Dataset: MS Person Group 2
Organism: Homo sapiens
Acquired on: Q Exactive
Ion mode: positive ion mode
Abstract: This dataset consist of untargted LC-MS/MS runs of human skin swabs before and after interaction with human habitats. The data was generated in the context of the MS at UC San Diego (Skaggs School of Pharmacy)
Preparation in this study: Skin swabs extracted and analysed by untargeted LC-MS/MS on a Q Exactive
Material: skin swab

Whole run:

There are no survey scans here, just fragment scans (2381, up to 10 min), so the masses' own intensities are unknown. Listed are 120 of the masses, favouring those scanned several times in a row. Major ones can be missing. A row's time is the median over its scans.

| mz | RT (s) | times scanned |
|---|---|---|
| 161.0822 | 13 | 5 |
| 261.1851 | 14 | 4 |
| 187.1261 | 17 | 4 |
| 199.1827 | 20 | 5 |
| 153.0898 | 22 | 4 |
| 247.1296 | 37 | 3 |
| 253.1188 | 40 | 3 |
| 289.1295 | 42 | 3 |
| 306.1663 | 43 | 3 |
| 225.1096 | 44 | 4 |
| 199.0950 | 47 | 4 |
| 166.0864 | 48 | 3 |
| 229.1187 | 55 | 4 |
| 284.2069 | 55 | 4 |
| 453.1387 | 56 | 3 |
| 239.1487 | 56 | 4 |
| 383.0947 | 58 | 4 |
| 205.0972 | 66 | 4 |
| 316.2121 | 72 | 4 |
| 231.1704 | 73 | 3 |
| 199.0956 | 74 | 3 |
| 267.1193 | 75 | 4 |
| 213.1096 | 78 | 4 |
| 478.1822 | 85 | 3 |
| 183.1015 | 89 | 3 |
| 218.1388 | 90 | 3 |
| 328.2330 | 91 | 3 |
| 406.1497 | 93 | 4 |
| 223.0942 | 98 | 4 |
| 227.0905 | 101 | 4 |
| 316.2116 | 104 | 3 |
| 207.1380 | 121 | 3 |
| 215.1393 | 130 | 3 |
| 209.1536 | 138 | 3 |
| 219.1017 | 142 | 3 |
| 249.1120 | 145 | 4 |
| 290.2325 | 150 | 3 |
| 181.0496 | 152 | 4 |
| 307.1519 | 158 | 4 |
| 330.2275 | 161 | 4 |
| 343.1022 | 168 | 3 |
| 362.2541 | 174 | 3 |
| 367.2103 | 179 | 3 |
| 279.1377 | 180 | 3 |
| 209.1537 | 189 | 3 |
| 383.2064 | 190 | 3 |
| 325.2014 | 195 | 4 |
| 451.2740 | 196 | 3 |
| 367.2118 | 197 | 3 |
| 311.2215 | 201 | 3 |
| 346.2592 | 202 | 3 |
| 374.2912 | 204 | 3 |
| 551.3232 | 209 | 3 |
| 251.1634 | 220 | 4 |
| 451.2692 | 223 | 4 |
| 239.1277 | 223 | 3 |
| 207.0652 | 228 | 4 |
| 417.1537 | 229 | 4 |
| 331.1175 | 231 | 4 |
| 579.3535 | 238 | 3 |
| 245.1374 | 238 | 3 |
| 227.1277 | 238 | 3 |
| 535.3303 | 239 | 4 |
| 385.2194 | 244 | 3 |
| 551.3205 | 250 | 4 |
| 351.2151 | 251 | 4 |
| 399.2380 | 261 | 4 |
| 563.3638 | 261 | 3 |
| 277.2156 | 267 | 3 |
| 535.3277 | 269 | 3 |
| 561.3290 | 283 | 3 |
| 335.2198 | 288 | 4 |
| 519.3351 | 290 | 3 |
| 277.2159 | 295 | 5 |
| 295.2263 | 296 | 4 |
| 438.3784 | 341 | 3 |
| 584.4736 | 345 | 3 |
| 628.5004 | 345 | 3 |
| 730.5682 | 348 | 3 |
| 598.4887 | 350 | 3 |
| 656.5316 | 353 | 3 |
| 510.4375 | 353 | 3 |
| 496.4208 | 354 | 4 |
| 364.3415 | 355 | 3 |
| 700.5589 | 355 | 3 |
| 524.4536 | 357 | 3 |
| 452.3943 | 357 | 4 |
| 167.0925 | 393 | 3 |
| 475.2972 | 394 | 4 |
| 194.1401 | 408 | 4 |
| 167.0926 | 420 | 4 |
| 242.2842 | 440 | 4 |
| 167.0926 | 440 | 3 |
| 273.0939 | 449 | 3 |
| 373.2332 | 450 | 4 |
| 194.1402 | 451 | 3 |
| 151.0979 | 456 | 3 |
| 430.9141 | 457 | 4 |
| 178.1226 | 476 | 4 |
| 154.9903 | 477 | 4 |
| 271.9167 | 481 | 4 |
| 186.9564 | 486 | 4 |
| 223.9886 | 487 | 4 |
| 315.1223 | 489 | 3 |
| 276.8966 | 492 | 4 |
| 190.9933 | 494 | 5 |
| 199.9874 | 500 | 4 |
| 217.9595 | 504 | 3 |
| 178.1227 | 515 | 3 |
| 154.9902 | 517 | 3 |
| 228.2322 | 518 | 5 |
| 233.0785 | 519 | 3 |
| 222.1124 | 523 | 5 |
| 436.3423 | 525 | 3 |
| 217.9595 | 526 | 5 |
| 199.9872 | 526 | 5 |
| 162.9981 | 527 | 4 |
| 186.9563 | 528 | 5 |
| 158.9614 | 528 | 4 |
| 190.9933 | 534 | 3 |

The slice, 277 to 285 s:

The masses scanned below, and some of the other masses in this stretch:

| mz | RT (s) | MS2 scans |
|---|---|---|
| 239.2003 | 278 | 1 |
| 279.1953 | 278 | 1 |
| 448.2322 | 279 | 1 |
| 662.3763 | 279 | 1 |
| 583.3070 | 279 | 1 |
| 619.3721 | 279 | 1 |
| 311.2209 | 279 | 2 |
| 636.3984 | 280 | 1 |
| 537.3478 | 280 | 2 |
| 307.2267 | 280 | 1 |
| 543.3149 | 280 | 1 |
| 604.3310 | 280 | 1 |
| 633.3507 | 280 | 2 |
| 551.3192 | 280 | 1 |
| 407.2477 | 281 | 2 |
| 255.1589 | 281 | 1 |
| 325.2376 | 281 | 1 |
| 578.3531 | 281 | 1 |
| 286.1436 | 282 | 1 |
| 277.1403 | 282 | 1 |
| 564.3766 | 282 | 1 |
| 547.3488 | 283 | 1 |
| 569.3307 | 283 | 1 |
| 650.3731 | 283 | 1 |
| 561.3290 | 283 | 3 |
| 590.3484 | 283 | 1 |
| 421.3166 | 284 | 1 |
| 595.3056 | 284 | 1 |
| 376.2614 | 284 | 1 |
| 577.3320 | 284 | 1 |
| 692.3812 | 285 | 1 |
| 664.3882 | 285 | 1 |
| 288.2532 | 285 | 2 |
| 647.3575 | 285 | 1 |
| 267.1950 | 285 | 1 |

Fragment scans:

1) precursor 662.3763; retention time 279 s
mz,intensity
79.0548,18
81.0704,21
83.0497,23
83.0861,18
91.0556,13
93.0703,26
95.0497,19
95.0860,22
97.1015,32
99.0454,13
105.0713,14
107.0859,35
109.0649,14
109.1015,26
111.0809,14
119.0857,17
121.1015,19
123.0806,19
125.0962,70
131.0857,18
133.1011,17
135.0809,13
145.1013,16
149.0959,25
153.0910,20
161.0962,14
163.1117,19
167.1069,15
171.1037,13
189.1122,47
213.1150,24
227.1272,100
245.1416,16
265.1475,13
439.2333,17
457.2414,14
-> Best ion formula, uncertain: C32H56NO13+. This scan alone may not settle the call. Confidence 0.67.
Peaks: m/z 439.2333 C23H35O8+ | m/z 245.1416 C15H19NO2+• | m/z 227.1272 C12H19O4+ | m/z 213.1150 C14H15NO+• | m/z 189.1122 C9H17O4+ | m/z 171.1037 C12H13N+• | m/z 167.1069 C10H15O2+ | m/z 163.1117 C11H15O+ | m/z 161.0962 C11H13O+ | m/z 153.0910 C9H13O2+ | m/z 149.0959 C10H13O+ | m/z 145.1013 C11H13+ | m/z 133.1011 C10H13+ | m/z 131.0857 C10H11+ | m/z 119.0857 C9H11+ | m/z 111.0809 C7H11O+ | m/z 109.1015 C8H13+ | m/z 109.0649 C7H9O+ | m/z 107.0859 C8H11+ | m/z 97.1015 C7H13+ | m/z 95.0860 C7H11+ | m/z 95.0497 C6H7O+ | m/z 93.0703 C7H9+ | m/z 83.0861 C6H11+ | m/z 83.0497 C5H7O+ | m/z 81.0704 C6H9+ | m/z 79.0548 C6H7+

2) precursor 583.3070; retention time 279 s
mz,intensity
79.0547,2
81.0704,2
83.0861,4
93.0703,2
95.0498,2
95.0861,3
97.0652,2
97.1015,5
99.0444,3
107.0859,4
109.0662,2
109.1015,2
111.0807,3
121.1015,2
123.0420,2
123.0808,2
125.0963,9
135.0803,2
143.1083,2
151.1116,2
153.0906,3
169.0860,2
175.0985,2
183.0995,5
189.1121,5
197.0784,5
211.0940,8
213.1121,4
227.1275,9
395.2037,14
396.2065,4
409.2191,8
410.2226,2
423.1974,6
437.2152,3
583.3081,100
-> Best ion formula, uncertain: C28H48NaO11+. Confidence 0.57.
Peaks: m/z 583.3081 precursor | m/z 437.2152 C21H34NaO8+ (loss of C7H14O3) | m/z 409.2191 C20H34NaO7+ (loss of C8H14O4) | m/z 395.2037 C19H32NaO7+ (loss of C9H16O4) | m/z 227.1275 C12H19O4+ | m/z 213.1121 C11H17O4+ | m/z 211.0940 C9H16NaO4+ | m/z 197.0784 C8H14NaO4+ | m/z 189.1121 C9H17O4+ | m/z 183.0995 C8H16NaO3+ | m/z 169.0860 C9H13O3+ | m/z 153.0906 C9H13O2+ | m/z 151.1116 C10H15O+ | m/z 123.0420 C5H8NaO2+ | m/z 111.0807 C7H11O+ | m/z 109.1015 C8H13+ | m/z 107.0859 C8H11+ | m/z 99.0444 C5H7O2+ | m/z 97.1015 C7H13+ | m/z 97.0652 C6H9O+ | m/z 95.0861 C7H11+ | m/z 95.0498 C6H7O+ | m/z 93.0703 C7H9+ | m/z 83.0861 C6H11+ | m/z 81.0704 C6H9+ | m/z 79.0547 C6H7+

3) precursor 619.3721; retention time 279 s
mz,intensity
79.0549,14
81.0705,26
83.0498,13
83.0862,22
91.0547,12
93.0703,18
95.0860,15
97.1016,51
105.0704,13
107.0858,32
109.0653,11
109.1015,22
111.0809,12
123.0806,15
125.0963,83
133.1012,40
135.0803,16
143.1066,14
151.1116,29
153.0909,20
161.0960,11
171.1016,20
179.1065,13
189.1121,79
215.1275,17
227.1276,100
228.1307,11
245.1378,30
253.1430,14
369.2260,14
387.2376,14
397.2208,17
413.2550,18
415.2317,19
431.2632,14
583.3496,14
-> Fragments with one fitting formula: 171.1016 C9H15O3+, 151.1116 C10H15O+, 143.1066 C8H15O2+, 133.1012 C10H13+, 111.0809 C7H11O+, 109.1015 C8H13+, 109.0653 C7H9O+, 107.0858 C8H11+, 105.0704 C8H9+, 97.1016 C7H13+, 95.0860 C7H11+, 93.0703 C7H9+, 91.0547 C7H7+, 83.0862 C6H11+, 83.0498 C5H7O+, 81.0705 C6H9+, 79.0549 C6H7+. Formula: undetermined. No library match.

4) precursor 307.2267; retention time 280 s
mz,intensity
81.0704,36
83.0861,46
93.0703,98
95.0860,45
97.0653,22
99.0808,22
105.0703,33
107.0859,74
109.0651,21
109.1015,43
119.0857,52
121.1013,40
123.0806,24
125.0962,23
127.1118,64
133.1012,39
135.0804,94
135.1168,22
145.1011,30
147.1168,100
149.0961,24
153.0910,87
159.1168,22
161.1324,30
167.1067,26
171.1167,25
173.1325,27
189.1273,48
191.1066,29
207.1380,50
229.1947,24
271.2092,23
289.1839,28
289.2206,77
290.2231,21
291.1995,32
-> Ion C19H31O3+, likely [M+H]+ of C19H30O3; structure open. Confidence 0.80.
Peaks: m/z 229.1947 C17H25+ (loss of C2H6O3) | m/z 207.1380 C13H19O2+ (loss of C6H12O) | m/z 191.1066 C12H15O2+ (loss of C7H16O) | m/z 189.1273 C13H17O+ (loss of C6H14O2) | m/z 173.1325 C13H17+ (loss of C6H14O3) | m/z 167.1067 C10H15O2+ (loss of C9H16O) | m/z 161.1324 C12H17+ (loss of C7H14O3) | m/z 159.1168 C12H15+ (loss of C7H16O3) | m/z 153.0910 C9H13O2+ (loss of C10H18O) | m/z 149.0961 C10H13O+ (loss of C9H18O2) | m/z 147.1168 C11H15+ (loss of C8H16O3) | m/z 145.1011 C11H13+ (loss of C8H18O3) | m/z 135.1168 C10H15+ (loss of C9H16O3) | m/z 133.1012 C10H13+ (loss of C9H18O3) | m/z 127.1118 C8H15O+ (loss of C11H16O2) | m/z 119.0857 C9H11+ (loss of C10H20O3) | m/z 109.1015 C8H13+ (loss of C11H18O3) | m/z 109.0651 C7H9O+ (loss of C12H22O2) | m/z 107.0859 C8H11+ | m/z 105.0703 C8H9+ | m/z 99.0808 C6H11O+ | m/z 97.0653 C6H9O+ | m/z 95.0860 C7H11+ | m/z 93.0703 C7H9+ | m/z 83.0861 C6H11+ | m/z 81.0704 C6H9+

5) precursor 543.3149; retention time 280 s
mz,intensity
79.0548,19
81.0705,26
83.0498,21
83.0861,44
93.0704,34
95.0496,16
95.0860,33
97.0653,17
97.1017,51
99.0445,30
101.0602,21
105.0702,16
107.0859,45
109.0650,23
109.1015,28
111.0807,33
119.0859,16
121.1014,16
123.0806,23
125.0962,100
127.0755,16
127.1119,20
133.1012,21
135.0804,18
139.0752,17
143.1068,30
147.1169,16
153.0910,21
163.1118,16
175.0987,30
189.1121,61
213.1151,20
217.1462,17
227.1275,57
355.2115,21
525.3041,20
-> Best ion formula, uncertain: C28H47O10+. Confidence 0.88.
Peaks: m/z 525.3041 C28H45O9+ (loss of H2O) | m/z 355.2115 C19H31O6+ (loss of C9H16O4) | m/z 227.1275 C12H19O4+ | m/z 189.1121 C9H17O4+ | m/z 163.1118 C11H15O+ | m/z 153.0910 C9H13O2+ | m/z 147.1169 C11H15+ | m/z 143.1068 C8H15O2+ | m/z 139.0752 C8H11O2+ | m/z 133.1012 C10H13+ | m/z 127.1119 C8H15O+ | m/z 127.0755 C7H11O2+ | m/z 119.0859 C9H11+ | m/z 111.0807 C7H11O+ | m/z 109.1015 C8H13+ | m/z 109.0650 C7H9O+ | m/z 107.0859 C8H11+ | m/z 105.0702 C8H9+ | m/z 101.0602 C5H9O2+ | m/z 99.0445 C5H7O2+ | m/z 97.1017 C7H13+ | m/z 97.0653 C6H9O+ | m/z 95.0860 C7H11+ | m/z 95.0496 C6H7O+ | m/z 93.0704 C7H9+ | m/z 83.0861 C6H11+ | m/z 83.0498 C5H7O+ | m/z 81.0705 C6H9+ | m/z 79.0548 C6H7+

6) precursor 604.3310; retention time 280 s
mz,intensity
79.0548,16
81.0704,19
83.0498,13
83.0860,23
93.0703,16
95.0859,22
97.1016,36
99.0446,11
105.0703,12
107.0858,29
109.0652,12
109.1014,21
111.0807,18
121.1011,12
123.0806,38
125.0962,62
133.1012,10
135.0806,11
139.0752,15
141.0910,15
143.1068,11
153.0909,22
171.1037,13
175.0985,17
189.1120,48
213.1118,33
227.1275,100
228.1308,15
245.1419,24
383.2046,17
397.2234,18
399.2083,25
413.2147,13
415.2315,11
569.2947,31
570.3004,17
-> Neutral losses: H2O + NH3 to 569.2947. Fragments with one fitting formula: 143.1068 C8H15O2+, 141.0910 C8H13O2+, 133.1012 C10H13+, 111.0807 C7H11O+, 109.1014 C8H13+, 109.0652 C7H9O+, 107.0858 C8H11+, 105.0703 C8H9+, 99.0446 C5H7O2+, 97.1016 C7H13+, 95.0859 C7H11+, 93.0703 C7H9+, 83.0860 C6H11+, 83.0498 C5H7O+, 81.0704 C6H9+, 79.0548 C6H7+. Formula: undetermined. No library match.

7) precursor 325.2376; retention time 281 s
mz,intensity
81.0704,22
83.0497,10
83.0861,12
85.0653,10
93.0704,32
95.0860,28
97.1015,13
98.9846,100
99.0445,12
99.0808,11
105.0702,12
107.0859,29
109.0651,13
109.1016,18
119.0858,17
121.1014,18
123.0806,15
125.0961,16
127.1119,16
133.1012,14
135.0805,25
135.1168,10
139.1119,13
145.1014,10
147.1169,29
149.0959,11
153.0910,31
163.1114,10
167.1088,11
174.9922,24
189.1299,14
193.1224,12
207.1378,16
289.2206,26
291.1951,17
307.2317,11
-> Ion C19H33O4+, likely [M+H]+ of C19H32O4; structure open. Confidence 0.90.
Peaks: m/z 291.1951 C18H27O3+ | m/z 207.1378 C13H19O2+ (loss of C6H14O2) | m/z 193.1224 C12H17O2+ (loss of C7H16O2) | m/z 163.1114 C11H15O+ (loss of C8H18O3) | m/z 153.0910 C9H13O2+ (loss of C10H20O2) | m/z 149.0959 C10H13O+ (loss of C9H20O3) | m/z 147.1169 C11H15+ (loss of C8H18O4) | m/z 145.1014 C11H13+ | m/z 139.1119 C9H15O+ (loss of C10H18O3) | m/z 135.1168 C10H15+ (loss of C9H18O4) | m/z 133.1012 C10H13+ (loss of C9H20O4) | m/z 127.1119 C8H15O+ (loss of C11H18O3) | m/z 119.0858 C9H11+ | m/z 109.1016 C8H13+ | m/z 109.0651 C7H9O+ | m/z 107.0859 C8H11+ | m/z 105.0702 C8H9+ | m/z 99.0808 C6H11O+ | m/z 99.0445 C5H7O2+ | m/z 97.1015 C7H13+ | m/z 95.0860 C7H11+ | m/z 93.0704 C7H9+ | m/z 85.0653 C5H9O+ | m/z 83.0861 C6H11+ | m/z 83.0497 C5H7O+ | m/z 81.0704 C6H9+

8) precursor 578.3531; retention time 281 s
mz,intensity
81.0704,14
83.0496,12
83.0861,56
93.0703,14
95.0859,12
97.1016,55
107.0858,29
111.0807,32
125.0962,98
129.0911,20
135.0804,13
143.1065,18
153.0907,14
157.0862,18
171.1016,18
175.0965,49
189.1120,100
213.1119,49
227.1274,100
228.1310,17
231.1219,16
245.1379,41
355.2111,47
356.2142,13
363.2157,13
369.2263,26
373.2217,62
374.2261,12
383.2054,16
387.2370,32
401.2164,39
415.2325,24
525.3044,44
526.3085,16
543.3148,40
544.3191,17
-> Best ion formula, uncertain: C28H52NO11+.
Peaks: m/z 543.3148 C28H47O10+ (loss of H2O + NH3) | m/z 525.3044 C28H45O9+ (loss of 2 H2O + NH3) | m/z 415.2325 C21H35O8+ (loss of C7H17NO3) | m/z 401.2164 C20H33O8+ (loss of C8H19NO3) | m/z 387.2370 C20H35O7+ (loss of C8H17NO4) | m/z 373.2217 C19H33O7+ | m/z 369.2263 C20H33O6+ | m/z 355.2111 C19H31O6+ | m/z 245.1379 C12H21O5+ | m/z 231.1219 C11H19O5+ | m/z 227.1274 C12H19O4+ | m/z 213.1119 C11H17O4+ | m/z 189.1120 C9H17O4+ | m/z 175.0965 C8H15O4+ | m/z 171.1016 C9H15O3+ | m/z 157.0862 C8H13O3+ | m/z 153.0907 C9H13O2+ | m/z 143.1065 C8H15O2+ | m/z 129.0911 C7H13O2+ | m/z 111.0807 C7H11O+ | m/z 107.0858 C8H11+ | m/z 97.1016 C7H13+ | m/z 95.0859 C7H11+ | m/z 93.0703 C7H9+ | m/z 83.0861 C6H11+ | m/z 83.0496 C5H7O+ | m/z 81.0704 C6H9+

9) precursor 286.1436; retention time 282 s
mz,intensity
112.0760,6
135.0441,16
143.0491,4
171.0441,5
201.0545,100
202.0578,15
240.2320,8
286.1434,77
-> C17H19NO3, seen as [M+H]+. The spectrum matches Piperine, C(C=Cc1ccc2c(c1)OCO2)=CC(=O)N1CCCCC1 (MSI level 2). Class: Alkaloids and derivatives.
Peaks: m/z 286.1434 precursor | m/z 201.0545 C12H9O3+ from *C(=O)C=CC=Cc1ccc2c(c1)OCO2 | m/z 171.0441 C11H7O2+ (loss of C6H13NO) | m/z 143.0491 C10H7O+ (loss of C7H13NO2) | m/z 135.0441 C8H7O2+ (loss of C9H13NO) | m/z 112.0760 C6H10NO+ from *C(=O)N1CCCCC1

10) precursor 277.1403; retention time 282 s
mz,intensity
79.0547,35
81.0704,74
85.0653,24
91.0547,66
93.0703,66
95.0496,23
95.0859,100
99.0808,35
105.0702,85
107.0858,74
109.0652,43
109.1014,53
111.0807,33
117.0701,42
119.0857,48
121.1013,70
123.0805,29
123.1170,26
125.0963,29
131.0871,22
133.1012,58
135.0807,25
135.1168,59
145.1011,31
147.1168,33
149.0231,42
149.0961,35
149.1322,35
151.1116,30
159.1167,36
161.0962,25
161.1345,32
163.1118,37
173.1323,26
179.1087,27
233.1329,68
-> Fragments with one fitting formula: 163.1118 C11H15O+, 151.1116 C10H15O+, 149.1322 C11H17+, 149.0961 C10H13O+, 147.1168 C11H15+, 135.1168 C10H15+, 133.1012 C10H13+, 123.1170 C9H15+, 119.0857 C9H11+, 111.0807 C7H11O+, 109.1014 C8H13+, 109.0652 C7H9O+, 107.0858 C8H11+, 105.0702 C8H9+, 99.0808 C6H11O+, 95.0859 C7H11+, 95.0496 C6H7O+, 93.0703 C7H9+, 91.0547 C7H7+, 85.0653 C5H9O+, 81.0704 C6H9+, 79.0547 C6H7+. Tentative formulas, best first: C12H25N2OS2+ 0.17. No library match. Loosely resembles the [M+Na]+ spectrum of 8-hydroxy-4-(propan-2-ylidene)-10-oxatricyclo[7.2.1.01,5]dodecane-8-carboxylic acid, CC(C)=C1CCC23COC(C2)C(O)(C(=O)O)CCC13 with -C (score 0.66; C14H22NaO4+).

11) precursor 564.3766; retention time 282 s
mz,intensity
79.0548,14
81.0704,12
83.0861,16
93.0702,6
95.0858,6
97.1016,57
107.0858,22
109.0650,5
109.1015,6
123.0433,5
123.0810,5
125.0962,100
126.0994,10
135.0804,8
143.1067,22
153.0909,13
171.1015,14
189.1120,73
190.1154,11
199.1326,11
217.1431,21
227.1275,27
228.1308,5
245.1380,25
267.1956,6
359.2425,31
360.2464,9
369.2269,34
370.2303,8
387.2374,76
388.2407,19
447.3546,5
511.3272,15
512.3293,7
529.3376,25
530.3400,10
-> Ion C28H54NO10+, likely [M+NH4]+ of C28H50O10; structure open. Confidence 0.96.
Peaks: m/z 529.3376 C28H49O9+ (loss of H2O + NH3) | m/z 511.3272 C28H47O8+ (loss of 2 H2O + NH3) | m/z 387.2374 C20H35O7+ (loss of C8H19NO3) | m/z 359.2425 C19H35O6+ | m/z 267.1956 C16H27O3+ | m/z 245.1380 C12H21O5+ | m/z 227.1275 C12H19O4+ | m/z 217.1431 C11H21O4+ | m/z 199.1326 C11H19O3+ | m/z 189.1120 C9H17O4+ | m/z 171.1015 C9H15O3+ | m/z 153.0909 C9H13O2+ | m/z 143.1067 C8H15O2+ | m/z 123.0433 C7H7O2+ | m/z 109.1015 C8H13+ | m/z 109.0650 C7H9O+ | m/z 107.0858 C8H11+ | m/z 97.1016 C7H13+ | m/z 95.0858 C7H11+ | m/z 93.0702 C7H9+ | m/z 83.0861 C6H11+ | m/z 81.0704 C6H9+ | m/z 79.0548 C6H7+

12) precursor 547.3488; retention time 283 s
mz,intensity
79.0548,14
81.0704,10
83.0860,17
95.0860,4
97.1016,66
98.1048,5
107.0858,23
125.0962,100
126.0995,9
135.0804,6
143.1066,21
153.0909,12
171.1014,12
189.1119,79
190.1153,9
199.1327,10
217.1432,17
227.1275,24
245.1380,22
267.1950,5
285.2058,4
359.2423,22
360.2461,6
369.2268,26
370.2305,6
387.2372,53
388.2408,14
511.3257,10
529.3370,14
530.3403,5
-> Comes out with scan 11, and the two masses fit one molecule, C28H50O10, as [M+NH4]+ there and [M+H]+ here. So this ion is probably C28H51O10+.
Peaks: m/z 529.3370 C28H49O9+ (loss of H2O) | m/z 511.3257 C28H47O8+ (loss of 2 H2O) | m/z 387.2372 C20H35O7+ (loss of C8H16O3) | m/z 369.2268 C20H33O6+ (loss of C8H18O4) | m/z 359.2423 C19H35O6+ (loss of C9H16O4) | m/z 285.2058 C16H29O4+ | m/z 267.1950 C16H27O3+ | m/z 245.1380 C12H21O5+ | m/z 227.1275 C12H19O4+ | m/z 217.1432 C11H21O4+ | m/z 199.1327 C11H19O3+ | m/z 189.1119 C9H17O4+ | m/z 171.1014 C9H15O3+ | m/z 153.0909 C9H13O2+ | m/z 143.1066 C8H15O2+ | m/z 107.0858 C8H11+ | m/z 97.1016 C7H13+ | m/z 95.0860 C7H11+ | m/z 83.0860 C6H11+ | m/z 81.0704 C6H9+ | m/z 79.0548 C6H7+

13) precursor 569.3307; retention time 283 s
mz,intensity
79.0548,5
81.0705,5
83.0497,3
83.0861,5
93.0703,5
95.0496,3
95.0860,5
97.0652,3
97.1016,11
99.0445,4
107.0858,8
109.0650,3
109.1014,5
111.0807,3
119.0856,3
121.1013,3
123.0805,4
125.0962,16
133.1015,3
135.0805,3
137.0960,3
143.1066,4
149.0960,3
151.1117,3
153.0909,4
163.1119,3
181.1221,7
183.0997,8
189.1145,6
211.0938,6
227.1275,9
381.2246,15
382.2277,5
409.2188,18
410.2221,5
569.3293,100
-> Elutes with scan 11, and the two masses fit one molecule, C28H50O10, as [M+NH4]+ there and [M+Na]+ here. So this ion is probably C28H50NaO10+.
Peaks: m/z 569.3293 precursor | m/z 409.2188 C20H34NaO7+ (loss of C8H16O3) | m/z 381.2246 C19H34NaO6+ (loss of C9H16O4) | m/z 227.1275 C12H19O4+ | m/z 211.0938 C9H16NaO4+ | m/z 183.0997 C8H16NaO3+ | m/z 181.1221 C11H17O2+ | m/z 163.1119 C11H15O+ | m/z 153.0909 C9H13O2+ | m/z 151.1117 C10H15O+ | m/z 149.0960 C10H13O+ | m/z 143.1066 C8H15O2+ | m/z 137.0960 C9H13O+ | m/z 133.1015 C10H13+ | m/z 119.0856 C9H11+ | m/z 111.0807 C7H11O+ | m/z 109.1014 C8H13+ | m/z 109.0650 C7H9O+ | m/z 107.0858 C8H11+ | m/z 99.0445 C5H7O2+ | m/z 97.1016 C7H13+ | m/z 97.0652 C6H9O+ | m/z 95.0860 C7H11+ | m/z 95.0496 C6H7O+ | m/z 93.0703 C7H9+ | m/z 83.0861 C6H11+ | m/z 83.0497 C5H7O+ | m/z 81.0705 C6H9+ | m/z 79.0548 C6H7+

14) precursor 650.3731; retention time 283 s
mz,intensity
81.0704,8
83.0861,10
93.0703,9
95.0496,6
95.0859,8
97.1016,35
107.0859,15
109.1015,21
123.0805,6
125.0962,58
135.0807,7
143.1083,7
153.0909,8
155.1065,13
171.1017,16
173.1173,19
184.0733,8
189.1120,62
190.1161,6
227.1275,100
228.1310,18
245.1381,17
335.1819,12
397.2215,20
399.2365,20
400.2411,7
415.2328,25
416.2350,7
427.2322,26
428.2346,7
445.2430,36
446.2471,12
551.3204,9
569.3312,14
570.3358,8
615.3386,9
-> Best ion formula, uncertain: C31H56NO13+.
Peaks: m/z 615.3386 C31H51O12+ (loss of H2O + NH3) | m/z 569.3312 C30H49O10+ | m/z 551.3204 C30H47O9+ | m/z 445.2430 C22H37O9+ | m/z 427.2322 C22H35O8+ | m/z 415.2328 C21H35O8+ | m/z 399.2365 C21H35O7+ | m/z 397.2215 C21H33O7+ | m/z 245.1381 C12H21O5+ | m/z 227.1275 C12H19O4+ | m/z 189.1120 C9H17O4+ | m/z 173.1173 C9H17O3+ | m/z 171.1017 C9H15O3+ | m/z 155.1065 C9H15O2+ | m/z 153.0909 C9H13O2+ | m/z 109.1015 C8H13+ | m/z 107.0859 C8H11+ | m/z 97.1016 C7H13+ | m/z 95.0859 C7H11+ | m/z 95.0496 C6H7O+ | m/z 93.0703 C7H9+ | m/z 83.0861 C6H11+ | m/z 81.0704 C6H9+

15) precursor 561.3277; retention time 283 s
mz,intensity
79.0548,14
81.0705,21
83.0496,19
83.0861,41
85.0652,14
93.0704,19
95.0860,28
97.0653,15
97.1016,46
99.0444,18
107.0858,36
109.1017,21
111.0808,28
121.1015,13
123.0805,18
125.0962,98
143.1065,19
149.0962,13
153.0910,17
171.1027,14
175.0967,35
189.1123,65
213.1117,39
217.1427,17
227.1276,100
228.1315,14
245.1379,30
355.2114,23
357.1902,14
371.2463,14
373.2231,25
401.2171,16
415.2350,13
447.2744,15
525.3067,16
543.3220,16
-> Best ion formula, uncertain: C28H49O11+.
Peaks: m/z 525.3067 C28H45O9+ (loss of 2 H2O) | m/z 447.2744 C26H39O6+ | m/z 401.2171 C20H33O8+ (loss of C8H16O3) | m/z 373.2231 C19H33O7+ (loss of C9H16O4) | m/z 357.1902 C18H29O7+ | m/z 355.2114 C19H31O6+ | m/z 245.1379 C12H21O5+ | m/z 227.1276 C12H19O4+ | m/z 217.1427 C11H21O4+ | m/z 213.1117 C11H17O4+ | m/z 189.1123 C9H17O4+ | m/z 175.0967 C8H15O4+ | m/z 153.0910 C9H13O2+ | m/z 149.0962 C10H13O+ | m/z 143.1065 C8H15O2+ | m/z 111.0808 C7H11O+ | m/z 109.1017 C8H13+ | m/z 107.0858 C8H11+ | m/z 99.0444 C5H7O2+ | m/z 97.1016 C7H13+ | m/z 97.0653 C6H9O+ | m/z 95.0860 C7H11+ | m/z 93.0704 C7H9+ | m/z 85.0652 C5H9O+ | m/z 83.0861 C6H11+ | m/z 83.0496 C5H7O+ | m/z 81.0705 C6H9+ | m/z 79.0548 C6H7+

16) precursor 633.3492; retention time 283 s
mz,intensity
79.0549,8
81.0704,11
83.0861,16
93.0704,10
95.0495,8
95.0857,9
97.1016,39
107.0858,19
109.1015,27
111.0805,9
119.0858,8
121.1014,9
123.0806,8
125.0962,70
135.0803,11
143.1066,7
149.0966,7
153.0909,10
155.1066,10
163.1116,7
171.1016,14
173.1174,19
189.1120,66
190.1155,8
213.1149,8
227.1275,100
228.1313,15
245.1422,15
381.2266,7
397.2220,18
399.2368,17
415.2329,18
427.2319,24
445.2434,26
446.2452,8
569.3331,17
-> Best ion formula, uncertain: C31H53O13+. This ion alone may not settle the call. Confidence 0.78.
Peaks: m/z 569.3331 C30H49O10+ (loss of CH2O2 + H2O) | m/z 445.2434 C22H37O9+ (loss of C9H16O4) | m/z 427.2319 C22H35O8+ | m/z 415.2329 C21H35O8+ | m/z 399.2368 C21H35O7+ | m/z 397.2220 C21H33O7+ | m/z 381.2266 C21H33O6+ | m/z 227.1275 C12H19O4+ | m/z 189.1120 C9H17O4+ | m/z 173.1174 C9H17O3+ | m/z 171.1016 C9H15O3+ | m/z 163.1116 C11H15O+ | m/z 155.1066 C9H15O2+ | m/z 153.0909 C9H13O2+ | m/z 149.0966 C10H13O+ | m/z 143.1066 C8H15O2+ | m/z 119.0858 C9H11+ | m/z 111.0805 C7H11O+ | m/z 109.1015 C8H13+ | m/z 107.0858 C8H11+ | m/z 97.1016 C7H13+ | m/z 95.0857 C7H11+ | m/z 95.0495 C6H7O+ | m/z 93.0704 C7H9+ | m/z 83.0861 C6H11+ | m/z 81.0704 C6H9+ | m/z 79.0549 C6H7+

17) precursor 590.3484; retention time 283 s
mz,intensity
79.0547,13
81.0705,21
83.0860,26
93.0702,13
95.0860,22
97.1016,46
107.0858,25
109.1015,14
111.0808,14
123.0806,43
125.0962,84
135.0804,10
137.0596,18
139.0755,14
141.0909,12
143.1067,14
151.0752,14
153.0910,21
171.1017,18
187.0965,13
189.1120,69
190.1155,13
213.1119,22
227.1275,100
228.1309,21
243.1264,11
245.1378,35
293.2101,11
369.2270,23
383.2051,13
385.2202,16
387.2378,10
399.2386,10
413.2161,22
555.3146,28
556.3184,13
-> Fragments with one fitting formula: 171.1017 C9H15O3+, 143.1067 C8H15O2+, 141.0909 C8H13O2+, 111.0808 C7H11O+, 109.1015 C8H13+, 107.0858 C8H11+, 97.1016 C7H13+, 95.0860 C7H11+, 93.0702 C7H9+, 83.0860 C6H11+, 81.0705 C6H9+, 79.0547 C6H7+. Formula: undetermined. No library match.

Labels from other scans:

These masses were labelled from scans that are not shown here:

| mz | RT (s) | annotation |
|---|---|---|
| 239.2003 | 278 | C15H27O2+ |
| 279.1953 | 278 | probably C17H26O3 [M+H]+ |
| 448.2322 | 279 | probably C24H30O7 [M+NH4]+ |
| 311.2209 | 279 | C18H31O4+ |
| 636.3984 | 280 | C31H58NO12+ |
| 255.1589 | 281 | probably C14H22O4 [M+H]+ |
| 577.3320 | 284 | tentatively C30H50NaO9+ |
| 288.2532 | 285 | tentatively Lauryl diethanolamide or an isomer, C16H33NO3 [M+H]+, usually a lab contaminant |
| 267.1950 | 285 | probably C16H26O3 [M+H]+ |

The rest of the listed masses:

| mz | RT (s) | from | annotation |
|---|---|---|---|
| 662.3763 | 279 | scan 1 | tentatively C32H56NO13+ |
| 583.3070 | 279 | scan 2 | tentatively C28H48NaO11+ |
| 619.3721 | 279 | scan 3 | unknown |
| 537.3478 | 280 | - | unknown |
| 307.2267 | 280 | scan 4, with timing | probably [M+H-H2O]+ of the molecule that gives 325.2376 (C19H32O4) |
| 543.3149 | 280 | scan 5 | tentatively C28H47O10+ |
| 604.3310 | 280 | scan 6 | unknown |
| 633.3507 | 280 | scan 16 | tentatively C31H53O13+ |
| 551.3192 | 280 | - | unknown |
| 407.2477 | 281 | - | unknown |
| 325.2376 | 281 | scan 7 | probably C19H32O4 [M+H]+ |
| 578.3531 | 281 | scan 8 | tentatively C28H52NO11+ |
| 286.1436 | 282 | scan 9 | putatively Piperine, C17H19NO3 [M+H]+ |
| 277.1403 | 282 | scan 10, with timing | probably [M+Na]+ of the molecule that gives 255.1589 (C14H22O4) |
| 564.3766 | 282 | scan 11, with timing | probably [M+NH4]+ of the molecule that gives 547.3488 (C28H50O10) |
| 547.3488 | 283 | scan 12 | probably C28H50O10 [M+H]+ |
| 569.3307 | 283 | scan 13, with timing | probably [M+Na]+ of the molecule that gives 547.3488 (C28H50O10) |
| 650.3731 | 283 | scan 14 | tentatively C31H56NO13+ |
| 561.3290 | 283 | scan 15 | tentatively C28H49O11+ |
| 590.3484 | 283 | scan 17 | unknown |
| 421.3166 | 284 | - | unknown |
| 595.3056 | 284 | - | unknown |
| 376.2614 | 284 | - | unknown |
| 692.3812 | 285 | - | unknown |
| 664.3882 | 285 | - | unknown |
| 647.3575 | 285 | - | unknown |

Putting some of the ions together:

- At 281 s, 2 masses probably come from one molecule, C14H22O4: 255.1589 [M+H]+ and 277.1403 [M+Na]+.
- At 281 s, 2 masses probably come from one molecule, C19H32O4: 325.2376 [M+H]+ and 307.2267 [M+H-H2O]+.
- At 283 s, 3 masses probably come from one molecule, C28H50O10: 547.3488 [M+H]+, 569.3307 [M+Na]+ and 564.3766 [M+NH4]+.